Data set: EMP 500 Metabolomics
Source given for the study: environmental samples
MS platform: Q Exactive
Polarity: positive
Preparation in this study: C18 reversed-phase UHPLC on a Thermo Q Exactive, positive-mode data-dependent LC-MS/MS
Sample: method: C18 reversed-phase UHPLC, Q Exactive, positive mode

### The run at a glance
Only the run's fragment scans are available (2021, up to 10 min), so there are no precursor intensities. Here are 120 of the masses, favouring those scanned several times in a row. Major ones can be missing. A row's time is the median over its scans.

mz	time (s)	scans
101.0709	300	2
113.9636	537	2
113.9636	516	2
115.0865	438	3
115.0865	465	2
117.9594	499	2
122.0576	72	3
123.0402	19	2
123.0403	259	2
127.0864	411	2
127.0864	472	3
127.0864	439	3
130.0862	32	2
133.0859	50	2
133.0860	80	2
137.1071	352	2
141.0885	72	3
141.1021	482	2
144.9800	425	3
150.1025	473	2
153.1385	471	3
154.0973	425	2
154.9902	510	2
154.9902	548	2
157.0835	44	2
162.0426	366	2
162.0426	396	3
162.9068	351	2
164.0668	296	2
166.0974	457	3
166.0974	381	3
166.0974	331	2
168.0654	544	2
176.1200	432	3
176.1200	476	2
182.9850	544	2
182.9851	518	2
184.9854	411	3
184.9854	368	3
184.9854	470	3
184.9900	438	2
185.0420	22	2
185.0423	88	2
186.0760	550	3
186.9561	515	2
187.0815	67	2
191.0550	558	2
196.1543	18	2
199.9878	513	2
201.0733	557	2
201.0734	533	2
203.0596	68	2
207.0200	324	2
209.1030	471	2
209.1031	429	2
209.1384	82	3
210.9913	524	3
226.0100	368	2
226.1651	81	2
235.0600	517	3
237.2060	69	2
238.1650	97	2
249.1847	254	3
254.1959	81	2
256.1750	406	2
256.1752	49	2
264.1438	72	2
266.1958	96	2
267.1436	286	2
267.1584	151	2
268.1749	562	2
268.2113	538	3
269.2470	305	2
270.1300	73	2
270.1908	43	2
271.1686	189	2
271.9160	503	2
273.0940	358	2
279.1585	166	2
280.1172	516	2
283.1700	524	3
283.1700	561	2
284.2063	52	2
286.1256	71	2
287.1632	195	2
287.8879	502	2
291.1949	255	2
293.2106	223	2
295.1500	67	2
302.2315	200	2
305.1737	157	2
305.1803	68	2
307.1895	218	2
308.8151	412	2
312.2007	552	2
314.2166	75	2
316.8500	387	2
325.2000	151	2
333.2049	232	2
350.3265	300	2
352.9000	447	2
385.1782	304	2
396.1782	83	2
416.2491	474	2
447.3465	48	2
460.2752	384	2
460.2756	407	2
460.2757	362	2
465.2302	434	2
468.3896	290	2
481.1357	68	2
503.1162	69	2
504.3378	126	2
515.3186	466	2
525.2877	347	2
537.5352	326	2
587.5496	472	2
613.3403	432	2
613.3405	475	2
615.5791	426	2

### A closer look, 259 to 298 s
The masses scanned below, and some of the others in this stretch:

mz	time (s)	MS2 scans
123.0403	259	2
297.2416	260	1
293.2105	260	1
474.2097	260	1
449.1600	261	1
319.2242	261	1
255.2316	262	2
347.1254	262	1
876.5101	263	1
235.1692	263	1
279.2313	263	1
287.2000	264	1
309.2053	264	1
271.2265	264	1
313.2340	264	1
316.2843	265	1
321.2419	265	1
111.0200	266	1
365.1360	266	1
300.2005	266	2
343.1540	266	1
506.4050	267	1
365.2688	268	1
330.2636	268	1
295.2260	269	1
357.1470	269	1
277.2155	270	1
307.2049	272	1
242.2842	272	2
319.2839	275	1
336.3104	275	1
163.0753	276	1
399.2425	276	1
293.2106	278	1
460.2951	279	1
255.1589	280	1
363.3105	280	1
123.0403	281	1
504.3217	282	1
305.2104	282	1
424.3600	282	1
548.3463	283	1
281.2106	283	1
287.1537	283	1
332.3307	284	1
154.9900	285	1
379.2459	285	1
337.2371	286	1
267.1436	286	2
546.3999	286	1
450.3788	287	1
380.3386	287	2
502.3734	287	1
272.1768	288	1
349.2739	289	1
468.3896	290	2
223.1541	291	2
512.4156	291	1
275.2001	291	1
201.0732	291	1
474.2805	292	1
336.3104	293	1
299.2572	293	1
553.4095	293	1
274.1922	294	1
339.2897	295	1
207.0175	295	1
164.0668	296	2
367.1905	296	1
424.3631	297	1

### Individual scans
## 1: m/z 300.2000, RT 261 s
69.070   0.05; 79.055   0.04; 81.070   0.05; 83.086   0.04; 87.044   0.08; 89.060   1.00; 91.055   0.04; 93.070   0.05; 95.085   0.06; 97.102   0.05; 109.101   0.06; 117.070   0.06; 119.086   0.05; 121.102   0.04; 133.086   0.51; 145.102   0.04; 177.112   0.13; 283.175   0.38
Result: [M+NH4]+ of C12H26O7, probably Hexaethylene glycol, OCCOCCOCCOCCOCCOCCO. Confidence 0.89.
Possible structures for C12H26O7 [M+NH4]+ (probability):
0.89 Hexaethylene glycol, OCCOCCOCCOCCOCCOCCO
0.11 none of these
Annotated peaks:
69.070 = C5H9+
79.055 = C6H7+
81.070 = C6H9+
83.086 = C6H11+
87.044 = C4H7O2+
89.060 = C4H9O2+ from *CCOCCO
91.055 = C7H7+
93.070 = C7H9+
95.085 = C7H11+
97.102 = C7H13+
109.101 = C8H13+
117.070 = C9H9+
119.086 = C9H11+
121.102 = C9H13+
145.102 = C11H13+
283.175 = C12H27O7+ loss of NH3

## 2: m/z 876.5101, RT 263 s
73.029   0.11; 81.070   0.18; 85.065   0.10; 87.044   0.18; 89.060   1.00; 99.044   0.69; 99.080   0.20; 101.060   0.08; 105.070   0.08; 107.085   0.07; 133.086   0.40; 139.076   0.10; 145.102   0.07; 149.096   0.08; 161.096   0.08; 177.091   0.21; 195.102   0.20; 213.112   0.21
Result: Small ions: 145.102 C11H13+, 107.085 C8H11+, 105.070 C8H9+, 101.060 C5H9O2+, 99.044 C5H7O2+, 89.060 C4H9O2+, 87.044 C4H7O2+, 85.065 C5H9O+, 81.070 C6H9+, 73.029 C3H5O2+.

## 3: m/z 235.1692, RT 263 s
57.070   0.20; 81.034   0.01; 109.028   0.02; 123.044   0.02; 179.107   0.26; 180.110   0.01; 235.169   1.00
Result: The ion is C15H23O2+. Confidence 1.00.
Annotated peaks:
57.070 = C4H9+
81.034 = C5H5O+
109.028 = C6H5O2+
123.044 = C7H7O2+
179.107 = C11H15O2+ loss of C4H8
235.169 = C15H23O2+ (precursor)

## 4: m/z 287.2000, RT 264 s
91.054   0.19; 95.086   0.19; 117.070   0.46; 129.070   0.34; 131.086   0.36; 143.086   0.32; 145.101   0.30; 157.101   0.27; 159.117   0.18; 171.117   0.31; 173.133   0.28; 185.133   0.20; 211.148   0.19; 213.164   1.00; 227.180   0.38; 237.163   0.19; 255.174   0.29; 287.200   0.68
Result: The ion is C19H27O2+. Confidence 1.00.
Annotated peaks:
91.054 = C7H7+
95.086 = C7H11+
117.070 = C9H9+
129.070 = C10H9+
131.086 = C10H11+
143.086 = C11H11+
145.101 = C11H13+
157.101 = C12H13+
159.117 = C12H15+
171.117 = C13H15+
173.133 = C13H17+
185.133 = C14H17+
211.148 = C16H19+ loss of C3H8O2
213.164 = C16H21+ loss of C3H6O2
227.180 = C17H23+ loss of C2H4O2
237.163 = C18H21+
255.174 = C18H23O+ loss of CH4O
287.200 = C19H27O2+ (precursor)

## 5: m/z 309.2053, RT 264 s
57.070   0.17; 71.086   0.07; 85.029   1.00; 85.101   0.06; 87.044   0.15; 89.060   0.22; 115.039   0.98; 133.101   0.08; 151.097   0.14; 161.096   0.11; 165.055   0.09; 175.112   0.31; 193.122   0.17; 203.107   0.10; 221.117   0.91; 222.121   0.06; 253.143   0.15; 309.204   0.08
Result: The ion is C18H29O4+. Confidence 0.97.
Annotated peaks:
57.070 = C4H9+
71.086 = C5H11+
85.029 = C4H5O2+
85.101 = C6H13+
87.044 = C4H7O2+
115.039 = C5H7O3+
151.097 = C6H15O4+
161.096 = C11H13O+
165.055 = C9H9O3+
175.112 = C12H15O+
193.122 = C12H17O2+
221.117 = C13H17O3+ loss of C5H12O
253.143 = C14H21O4+ loss of C4H8
309.204 = C18H29O4+ (precursor)

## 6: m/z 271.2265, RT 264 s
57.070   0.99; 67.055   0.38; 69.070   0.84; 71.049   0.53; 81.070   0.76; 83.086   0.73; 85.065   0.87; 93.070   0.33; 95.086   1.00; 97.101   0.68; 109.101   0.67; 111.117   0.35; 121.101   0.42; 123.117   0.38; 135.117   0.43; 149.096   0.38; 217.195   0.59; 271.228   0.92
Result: Level 3: related to FA 18:2;O, with -C2H2 (-26.0157 Da). That gives C16H30O3 ([M+H]+). Likely change: C2H2 fewer. Treat the relationship as a lead only.
Annotated peaks:
57.070 = C4H9+
67.055 = C5H7+
69.070 = C5H9+
71.049 = C4H7O+
81.070 = C6H9+
83.086 = C6H11+
85.065 = C5H9O+
93.070 = C7H9+
95.086 = C7H11+
97.101 = C7H13+
109.101 = C8H13+
111.117 = C8H15+
121.101 = C9H13+
123.117 = C9H15+
135.117 = C10H15+
217.195 = C16H25+ loss of 3 H2O
271.228 = C16H31O3+ (precursor)

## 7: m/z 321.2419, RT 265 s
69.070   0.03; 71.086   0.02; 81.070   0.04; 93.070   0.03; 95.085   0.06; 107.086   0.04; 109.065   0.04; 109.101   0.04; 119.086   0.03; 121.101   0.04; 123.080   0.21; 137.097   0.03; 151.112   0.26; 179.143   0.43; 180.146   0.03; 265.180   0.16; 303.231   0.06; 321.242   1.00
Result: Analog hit: FA 18:3;O | [M+H]+ | delta +26.0157 | +C2H2. Likely C20H32O3, observed as [M+H]+. Treat the relationship as a lead only.
Annotated peaks:
69.070 = C5H9+
71.086 = C5H11+
81.070 = C6H9+
93.070 = C7H9+
95.085 = C7H11+
107.086 = C8H11+
109.065 = C7H9O+
109.101 = C8H13+
119.086 = C9H11+
121.101 = C9H13+
123.080 = C8H11O+
137.097 = C9H13O+
151.112 = C10H15O+
179.143 = C12H19O+
303.231 = C20H31O2+ loss of H2O
321.242 = C20H33O3+ (precursor)

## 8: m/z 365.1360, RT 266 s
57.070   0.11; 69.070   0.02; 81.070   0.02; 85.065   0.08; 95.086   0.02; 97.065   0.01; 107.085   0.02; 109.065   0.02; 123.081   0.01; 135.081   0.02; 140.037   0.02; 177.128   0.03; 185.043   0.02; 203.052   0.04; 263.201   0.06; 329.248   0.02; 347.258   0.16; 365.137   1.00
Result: Ion formula probably C20H22NaO5+. This scan alone may not settle the call. Confidence 0.82.
Annotated peaks:
57.070 = C4H9+
69.070 = C5H9+
81.070 = C6H9+
85.065 = C5H9O+
95.086 = C7H11+
97.065 = C6H9O+
107.085 = C8H11+
109.065 = C7H9O+
123.081 = C8H11O+
135.081 = C9H11O+
177.128 = C12H17O+
185.043 = C6H10NaO5+
365.137 = C20H22NaO5+ (precursor)

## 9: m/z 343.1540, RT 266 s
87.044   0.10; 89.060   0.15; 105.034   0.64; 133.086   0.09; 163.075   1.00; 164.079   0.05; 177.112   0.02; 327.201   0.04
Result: The ion is C20H23O5+. Confidence 1.00. Class: Benzene and substituted derivatives.
Annotated peaks:
87.044 = C4H7O2+
105.034 = C7H5O+
163.075 = C10H11O2+

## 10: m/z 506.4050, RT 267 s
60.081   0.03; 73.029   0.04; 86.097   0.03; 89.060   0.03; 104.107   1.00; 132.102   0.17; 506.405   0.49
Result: Precursor ion composition C27H56NO7+; no structure assigned.
Annotated peaks:
73.029 = C3H5O2+
506.405 = C27H56NO7+ (precursor)

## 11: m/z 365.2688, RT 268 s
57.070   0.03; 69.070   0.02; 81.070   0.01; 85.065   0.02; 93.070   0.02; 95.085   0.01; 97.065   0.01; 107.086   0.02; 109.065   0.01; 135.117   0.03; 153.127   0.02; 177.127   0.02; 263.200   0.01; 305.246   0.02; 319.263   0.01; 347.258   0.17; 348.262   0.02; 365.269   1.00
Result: The ion is C22H37O4+. Confidence 1.00.
Annotated peaks:
57.070 = C4H9+
69.070 = C5H9+
81.070 = C6H9+
85.065 = C5H9O+
93.070 = C7H9+
95.085 = C7H11+
97.065 = C6H9O+
107.086 = C8H11+
109.065 = C7H9O+
135.117 = C10H15+
153.127 = C10H17O+
177.127 = C12H17O+
263.200 = C17H27O2+
305.246 = C20H33O2+ loss of C2H4O2
319.263 = C21H35O2+ loss of CH2O2
347.258 = C22H35O3+ loss of H2O
365.269 = C22H37O4+ (precursor)

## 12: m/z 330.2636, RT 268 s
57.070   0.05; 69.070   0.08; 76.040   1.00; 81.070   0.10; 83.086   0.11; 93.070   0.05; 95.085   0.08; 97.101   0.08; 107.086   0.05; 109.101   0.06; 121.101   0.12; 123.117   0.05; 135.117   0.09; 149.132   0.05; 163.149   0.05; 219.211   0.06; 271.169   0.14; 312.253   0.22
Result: 3-hydroxyhexadecanoyl glycine, C18H35NO4, [M+H]+, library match (level 2). SMILES CCCCCCCCCCCCCC(O)CC(=O)NCC(=O)O The spectrum does not place double bonds or branches.
Annotated peaks:
57.070 = C4H9+
69.070 = C5H9+
76.040 = C2H6NO2+
81.070 = C6H9+
83.086 = C6H11+
93.070 = C7H9+
95.085 = C7H11+
97.101 = C7H13+
107.086 = C8H11+
109.101 = C8H13+
121.101 = C9H13+
123.117 = C9H15+
135.117 = C10H15+
149.132 = C11H17+
163.149 = C12H19+
219.211 = C16H27+
312.253 = C18H34NO3+ loss of H2O

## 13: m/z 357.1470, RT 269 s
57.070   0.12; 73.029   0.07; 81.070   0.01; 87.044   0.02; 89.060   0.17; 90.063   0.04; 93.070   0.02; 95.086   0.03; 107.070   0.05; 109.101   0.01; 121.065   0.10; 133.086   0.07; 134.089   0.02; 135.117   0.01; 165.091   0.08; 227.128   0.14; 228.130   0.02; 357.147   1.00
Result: Candidate ion formulas, none certain: C16H25N2O5S+ 0.20. Small ions: 135.117 C10H15+, 121.065 C8H9O+, 109.101 C8H13+, 107.070 C4H11O3+, 95.086 C7H11+, 93.070 C7H9+, 89.060 C4H9O2+, 87.044 C4H7O2+, 81.070 C6H9+, 73.029 C3H5O2+, 57.070 C4H9+.

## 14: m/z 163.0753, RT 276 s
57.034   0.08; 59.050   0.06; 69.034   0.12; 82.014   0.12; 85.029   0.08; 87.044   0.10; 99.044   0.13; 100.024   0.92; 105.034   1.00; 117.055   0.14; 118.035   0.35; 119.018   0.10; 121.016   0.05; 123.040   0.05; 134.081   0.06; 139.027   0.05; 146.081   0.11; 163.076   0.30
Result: The ion is C10H11O2+. Possibly formed in the source.

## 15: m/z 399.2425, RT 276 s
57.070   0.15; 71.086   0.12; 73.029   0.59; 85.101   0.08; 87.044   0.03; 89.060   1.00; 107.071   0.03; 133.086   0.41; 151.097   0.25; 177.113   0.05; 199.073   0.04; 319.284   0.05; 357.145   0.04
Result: Tentatively 2-[2-(2-dodecoxyethoxy)ethoxy]ethyl hydrogen sulfate, CCCCCCCCCCCCOCCOCCOCCOS(=O)(=O)O or a related isomer (C18H38O7S, [M+H]+). Confidence 0.61.
Annotated peaks:
57.070 = C4H9+
71.086 = C5H11+
73.029 = C3H5O2+
85.101 = C6H13+
89.060 = C4H9O2+
151.097 = C6H15O4+
177.113 = C8H17O4+
319.284 = C18H39O4+ loss of SO3

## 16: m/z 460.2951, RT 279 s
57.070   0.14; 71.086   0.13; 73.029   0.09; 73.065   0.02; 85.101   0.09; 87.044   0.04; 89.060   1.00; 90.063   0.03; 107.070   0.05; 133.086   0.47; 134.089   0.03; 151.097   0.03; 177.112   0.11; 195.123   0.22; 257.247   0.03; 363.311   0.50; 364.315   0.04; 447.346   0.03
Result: Likely CCCCCCCCCCCCOCCOCCOCCOCCOS(=O)(=O)O or a close isomer (C20H42O8S, [M+NH4]+). Confidence 0.74.
Annotated peaks:
57.070 = C4H9+
71.086 = C5H11+
73.029 = C3H5O2+
85.101 = C6H13+
87.044 = C4H7O2+
89.060 = C4H9O2+
107.070 = C4H11O3+
177.112 = C8H17O4+
195.123 = C8H19O5+
363.311 = C20H43O5+ loss of H3NO3S

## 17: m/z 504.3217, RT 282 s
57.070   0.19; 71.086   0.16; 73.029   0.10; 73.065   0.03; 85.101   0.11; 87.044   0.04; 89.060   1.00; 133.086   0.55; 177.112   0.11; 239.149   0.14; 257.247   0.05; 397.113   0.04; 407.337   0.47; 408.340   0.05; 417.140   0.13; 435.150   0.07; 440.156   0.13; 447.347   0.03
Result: Likely C12-alkyl-5-ethoxy-sulfate, CCCCCCCCCCCCOCCOCCOCCOCCOCCOS(=O)(=O)O or a close isomer (C22H46O9S, [M+NH4]+). Confidence 0.71.
Annotated peaks:
57.070 = C4H9+
71.086 = C5H11+
73.029 = C3H5O2+
85.101 = C6H13+
89.060 = C4H9O2+
177.112 = C8H17O4+
239.149 = C10H23O6+
257.247 = C16H33O2+
407.337 = C22H47O6+ loss of H3NO3S

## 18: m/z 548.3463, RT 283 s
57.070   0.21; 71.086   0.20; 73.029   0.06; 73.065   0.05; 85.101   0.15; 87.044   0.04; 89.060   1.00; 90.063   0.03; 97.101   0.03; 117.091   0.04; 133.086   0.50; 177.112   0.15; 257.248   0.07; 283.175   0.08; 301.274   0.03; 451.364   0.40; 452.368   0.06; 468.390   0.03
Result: Tentatively CCCCCCCCCCCCOCCOCCOCCOCCOCCOCCOS(=O)(=O)O or a related isomer (C24H50O10S, [M+NH4]+). Confidence 0.58.
Annotated peaks:
57.070 = C4H9+
71.086 = C5H11+
73.029 = C3H5O2+
73.065 = C4H9O+
85.101 = C6H13+
89.060 = C4H9O2+
177.112 = C8H17O4+
257.248 = C16H33O2+
283.175 = C12H27O7+
451.364 = C24H51O7+ loss of H3NO3S

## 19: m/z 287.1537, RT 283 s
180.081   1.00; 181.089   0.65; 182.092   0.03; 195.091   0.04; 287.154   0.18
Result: Likely formula C20H18N2 ([M+H]+, ion C20H19N2+). Confidence 0.72.
Annotated peaks:
180.081 = C13H10N+
181.089 = C13H11N+•
195.091 = C13H11N2+ loss of C7H8
287.154 = C20H19N2+ (precursor)

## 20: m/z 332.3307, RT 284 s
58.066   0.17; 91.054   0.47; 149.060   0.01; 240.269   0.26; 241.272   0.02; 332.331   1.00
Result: The ion is C23H42N+. Confidence 1.00. Class: Benzene and substituted derivatives.
Annotated peaks:
58.066 = C3H8N+
91.054 = C7H7+
240.269 = C16H34N+ loss of C7H8
332.331 = C23H42N+ (precursor)

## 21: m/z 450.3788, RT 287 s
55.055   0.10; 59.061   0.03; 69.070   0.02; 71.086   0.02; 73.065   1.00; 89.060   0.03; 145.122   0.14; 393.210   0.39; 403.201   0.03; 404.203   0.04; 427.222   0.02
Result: Likely formula C24H48O6 ([M+NH4]+, ion C24H52NO6+). Confidence 0.80.
Possible structures for C24H48O6 [M+NH4]+ (probability):
0.48 1,6,11,16,21,26-hexaoxacyclotriacontane, C1CCOCCCCOCCCCOCCCCOCCCCOCCCCOC1
0.52 none of these
Annotated peaks:
55.055 = C4H7+
73.065 = C4H9O+
145.122 = C8H17O2+

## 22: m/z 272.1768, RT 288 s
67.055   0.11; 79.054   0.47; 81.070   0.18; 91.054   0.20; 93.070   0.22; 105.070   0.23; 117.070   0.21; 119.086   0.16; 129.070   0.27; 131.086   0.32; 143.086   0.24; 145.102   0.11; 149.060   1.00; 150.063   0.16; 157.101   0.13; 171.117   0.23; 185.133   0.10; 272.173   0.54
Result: Candidate ion formulas, none certain: C14H27NO2P+ 0.67. If right, neutral C14H26NO2P, [M+H]+. Small ions: 171.117 C13H15+, 157.101 C12H13+, 145.102 C11H13+, 143.086 C11H11+, 131.086 C10H11+, 129.070 C10H9+, 119.086 C9H11+, 117.070 C9H9+, 105.070 C8H9+, 93.070 C7H9+, 91.054 C7H7+, 81.070 C6H9+, 79.054 C6H7+, 67.055 C5H7+.

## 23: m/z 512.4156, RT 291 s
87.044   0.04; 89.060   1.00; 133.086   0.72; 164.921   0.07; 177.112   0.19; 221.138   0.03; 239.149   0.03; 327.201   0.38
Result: Likely formula C26H54O8 ([M+NH4]+, ion C26H58NO8+). Confidence 0.96.
Annotated peaks:
87.044 = C4H7O2+
89.060 = C4H9O2+
177.112 = C8H17O4+
327.201 = C14H31O8+

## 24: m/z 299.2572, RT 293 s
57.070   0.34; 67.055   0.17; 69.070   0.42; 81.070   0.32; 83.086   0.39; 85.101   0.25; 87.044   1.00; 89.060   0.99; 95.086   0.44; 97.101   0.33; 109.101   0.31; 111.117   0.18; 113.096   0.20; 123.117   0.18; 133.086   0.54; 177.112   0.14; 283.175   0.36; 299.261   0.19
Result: The ion is C18H35O3+. Confidence 1.00.
Annotated peaks:
57.070 = C4H9+
67.055 = C5H7+
69.070 = C5H9+
81.070 = C6H9+
83.086 = C6H11+
85.101 = C6H13+
87.044 = C4H7O2+
95.086 = C7H11+
97.101 = C7H13+
109.101 = C8H13+
111.117 = C8H15+
113.096 = C7H13O+
123.117 = C9H15+
299.261 = C18H35O3+ (precursor)

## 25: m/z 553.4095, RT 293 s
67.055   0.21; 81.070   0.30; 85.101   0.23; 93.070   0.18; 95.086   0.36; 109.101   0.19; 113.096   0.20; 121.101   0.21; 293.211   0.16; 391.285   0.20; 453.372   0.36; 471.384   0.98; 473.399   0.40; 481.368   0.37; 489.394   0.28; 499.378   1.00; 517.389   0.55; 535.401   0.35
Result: The ion is C32H57O7+. Confidence 0.90.
Annotated peaks:
67.055 = C5H7+
81.070 = C6H9+
85.101 = C6H13+
93.070 = C7H9+
95.086 = C7H11+
109.101 = C8H13+
113.096 = C7H13O+
121.101 = C9H13+
293.211 = C18H29O3+
391.285 = C24H39O4+
453.372 = C31H49O2+
471.384 = C31H51O3+
473.399 = C31H53O3+ loss of CH4O4
481.368 = C32H49O3+
489.394 = C31H53O4+ loss of CH2O2 + H2O
499.378 = C32H51O4+ loss of 3 H2O
517.389 = C32H53O5+ loss of 2 H2O
535.401 = C32H55O6+ loss of H2O

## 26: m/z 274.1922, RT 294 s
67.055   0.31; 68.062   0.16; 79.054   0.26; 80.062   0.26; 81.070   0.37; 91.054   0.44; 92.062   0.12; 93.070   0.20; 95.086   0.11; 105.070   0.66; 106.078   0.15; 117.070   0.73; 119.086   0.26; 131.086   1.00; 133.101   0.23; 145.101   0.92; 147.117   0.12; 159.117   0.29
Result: Candidate ion formulas, none certain: C16H24N3O+ 0.11. Small ions: 159.117 C12H15+, 147.117 C11H15+, 145.101 C11H13+, 131.086 C10H11+, 119.086 C9H11+, 117.070 C9H9+, 105.070 C8H9+, 95.086 C7H11+, 93.070 C7H9+, 91.054 C7H7+, 81.070 C6H9+, 79.054 C6H7+, 67.055 C5H7+.

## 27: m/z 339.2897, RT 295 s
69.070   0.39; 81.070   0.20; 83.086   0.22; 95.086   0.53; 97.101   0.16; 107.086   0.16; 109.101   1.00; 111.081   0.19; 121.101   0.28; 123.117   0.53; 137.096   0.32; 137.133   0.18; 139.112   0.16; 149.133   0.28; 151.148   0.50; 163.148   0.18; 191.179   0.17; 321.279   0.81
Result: Level 3: related to FA 18:1, with +C3H4O (+56.0262 Da). Ion C21H39O3+, neutral C21H38O3. Treat the relationship as a lead only.
Annotated peaks:
69.070 = C5H9+
81.070 = C6H9+
83.086 = C6H11+
95.086 = C7H11+
97.101 = C7H13+
107.086 = C8H11+
109.101 = C8H13+
111.081 = C7H11O+
121.101 = C9H13+
123.117 = C9H15+
137.096 = C9H13O+
137.133 = C10H17+
139.112 = C9H15O+
149.133 = C11H17+
151.148 = C11H19+
163.148 = C12H19+
191.179 = C14H23+
321.279 = C21H37O2+ loss of H2O

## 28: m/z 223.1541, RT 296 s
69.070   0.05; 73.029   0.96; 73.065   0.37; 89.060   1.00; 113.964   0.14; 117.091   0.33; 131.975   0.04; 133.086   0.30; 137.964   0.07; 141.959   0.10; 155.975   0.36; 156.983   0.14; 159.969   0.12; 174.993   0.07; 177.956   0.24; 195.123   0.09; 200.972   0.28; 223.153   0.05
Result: Tentatively 3,6,9,12-Tetraoxatetradecan-1-ol, CCOCCOCCOCCOCCO or a related isomer (C10H22O5, [M+H]+). Confidence 0.51.
Possible structures for C10H22O5 [M+H]+ (probability):
0.41 3,6,9,12-Tetraoxatetradecan-1-ol, CCOCCOCCOCCOCCO
0.59 none of these
Annotated peaks:
69.070 = C5H9+
73.029 = C3H5O2+
73.065 = C4H9O+
89.060 = C4H9O2+
117.091 = C6H13O2+
195.123 = C8H19O5+ loss of C2H4
223.153 = C10H23O5+ (precursor)

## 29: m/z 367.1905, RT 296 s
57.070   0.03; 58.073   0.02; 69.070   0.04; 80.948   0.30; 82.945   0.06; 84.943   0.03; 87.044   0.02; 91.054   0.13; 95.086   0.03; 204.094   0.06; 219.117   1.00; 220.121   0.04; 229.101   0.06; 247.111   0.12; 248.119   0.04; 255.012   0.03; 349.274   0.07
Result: Likely formula C23H26O4 ([M+H]+, ion C23H27O4+). Confidence 0.80.
Annotated peaks:
69.070 = C5H9+
91.054 = C7H7+
219.117 = C17H15+
247.111 = C18H15O+

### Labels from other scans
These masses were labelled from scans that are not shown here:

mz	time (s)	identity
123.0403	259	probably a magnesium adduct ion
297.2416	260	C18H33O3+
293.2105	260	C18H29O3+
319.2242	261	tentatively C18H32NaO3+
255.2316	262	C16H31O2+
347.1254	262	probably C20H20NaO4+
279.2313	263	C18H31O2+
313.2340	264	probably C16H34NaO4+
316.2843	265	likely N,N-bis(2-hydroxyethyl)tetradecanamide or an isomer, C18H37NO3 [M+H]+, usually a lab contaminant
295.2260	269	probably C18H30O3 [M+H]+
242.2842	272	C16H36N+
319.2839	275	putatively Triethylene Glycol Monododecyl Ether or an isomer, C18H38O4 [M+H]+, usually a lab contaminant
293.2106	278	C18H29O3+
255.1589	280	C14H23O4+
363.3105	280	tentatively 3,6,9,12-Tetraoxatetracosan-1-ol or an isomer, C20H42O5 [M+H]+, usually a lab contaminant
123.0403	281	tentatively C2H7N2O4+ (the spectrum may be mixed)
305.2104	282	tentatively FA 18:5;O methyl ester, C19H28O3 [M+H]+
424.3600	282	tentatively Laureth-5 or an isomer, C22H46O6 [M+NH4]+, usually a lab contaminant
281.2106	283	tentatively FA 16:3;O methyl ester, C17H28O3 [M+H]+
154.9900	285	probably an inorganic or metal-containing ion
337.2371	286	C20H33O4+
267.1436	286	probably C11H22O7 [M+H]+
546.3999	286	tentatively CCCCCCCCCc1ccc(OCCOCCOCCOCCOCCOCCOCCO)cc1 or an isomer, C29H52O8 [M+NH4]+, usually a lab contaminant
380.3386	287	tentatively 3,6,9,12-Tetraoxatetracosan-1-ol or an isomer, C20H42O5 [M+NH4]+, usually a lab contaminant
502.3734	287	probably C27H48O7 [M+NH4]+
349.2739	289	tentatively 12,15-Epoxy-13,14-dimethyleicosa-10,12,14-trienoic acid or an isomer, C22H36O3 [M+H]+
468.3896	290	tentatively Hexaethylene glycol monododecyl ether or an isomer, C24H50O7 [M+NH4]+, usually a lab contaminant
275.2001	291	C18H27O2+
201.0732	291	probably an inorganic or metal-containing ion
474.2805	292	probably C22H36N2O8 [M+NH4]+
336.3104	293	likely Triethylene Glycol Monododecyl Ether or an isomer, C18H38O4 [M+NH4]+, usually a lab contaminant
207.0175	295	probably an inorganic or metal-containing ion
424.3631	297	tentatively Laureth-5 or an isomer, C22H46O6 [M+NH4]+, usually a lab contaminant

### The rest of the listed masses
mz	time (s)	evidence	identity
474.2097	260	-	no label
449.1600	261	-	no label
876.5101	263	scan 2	no label
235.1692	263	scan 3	C15H23O2+
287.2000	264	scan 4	C19H27O2+
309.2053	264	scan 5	C18H29O4+
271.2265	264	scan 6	probably C16H30O3 [M+H]+
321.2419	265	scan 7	probably C20H32O3 [M+H]+
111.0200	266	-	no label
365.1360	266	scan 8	tentatively C20H22NaO5+
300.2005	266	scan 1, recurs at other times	likely Hexaethylene glycol, C12H26O7 [M+NH4]+, usually a lab contaminant (perhaps background, or a peak's tail)
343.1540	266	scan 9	C20H23O5+
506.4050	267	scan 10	C27H56NO7+
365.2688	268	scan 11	C22H37O4+
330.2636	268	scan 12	putatively 3-hydroxyhexadecanoyl glycine or an isomer, C18H35NO4 [M+H]+
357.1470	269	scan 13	no label
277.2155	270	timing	probably [M+H-H2O]+ of the molecule that gives 295.2260 (C18H30O3)
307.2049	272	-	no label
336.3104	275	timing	probably [M+NH4]+ of the molecule that gives 319.2839 (putatively Triethylene Glycol Monododecyl Ether or an isomer), usually a lab contaminant
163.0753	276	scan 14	probably C10H11O2+
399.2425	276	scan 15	tentatively 2-[2-(2-dodecoxyethoxy)ethoxy]ethyl hydrogen sulfate or an isomer, C18H38O7S [M+H]+, usually a lab contaminant
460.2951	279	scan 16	likely CCCCCCCCCCCCOCCOCCOCCOCCOS(=O)(=O)O or an isomer, C20H42O8S [M+NH4]+, usually a lab contaminant
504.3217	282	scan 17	likely C12-alkyl-5-ethoxy-sulfate or an isomer, C22H46O9S [M+NH4]+, usually a lab contaminant
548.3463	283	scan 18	tentatively CCCCCCCCCCCCOCCOCCOCCOCCOCCOCCOS(=O)(=O)O or an isomer, C24H50O10S [M+NH4]+, usually a lab contaminant
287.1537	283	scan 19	probably C20H18N2 [M+H]+
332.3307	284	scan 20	C23H42N+
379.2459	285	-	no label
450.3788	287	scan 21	probably C24H48O6 [M+NH4]+
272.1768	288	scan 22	no label
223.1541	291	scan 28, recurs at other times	tentatively 3,6,9,12-Tetraoxatetradecan-1-ol or an isomer, C10H22O5 [M+H]+, usually a lab contaminant (perhaps background, or a peak's tail)
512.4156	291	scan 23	probably C26H54O8 [M+NH4]+
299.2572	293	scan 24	C18H35O3+
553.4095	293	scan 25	C32H57O7+
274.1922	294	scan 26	no label
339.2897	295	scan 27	C21H39O3+
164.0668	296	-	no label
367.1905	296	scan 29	probably C23H26O4 [M+H]+

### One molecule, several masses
- At 269 s, 2 masses probably come from one molecule, C18H30O3: 295.2260 [M+H]+ and 277.2155 [M+H-H2O]+.
- At 275 s, 2 masses probably come from one molecule, putatively Triethylene Glycol Monododecyl Ether or an isomer (C18H38O4), usually a lab contaminant: 319.2839 [M+H]+ and 336.3104 [M+NH4]+.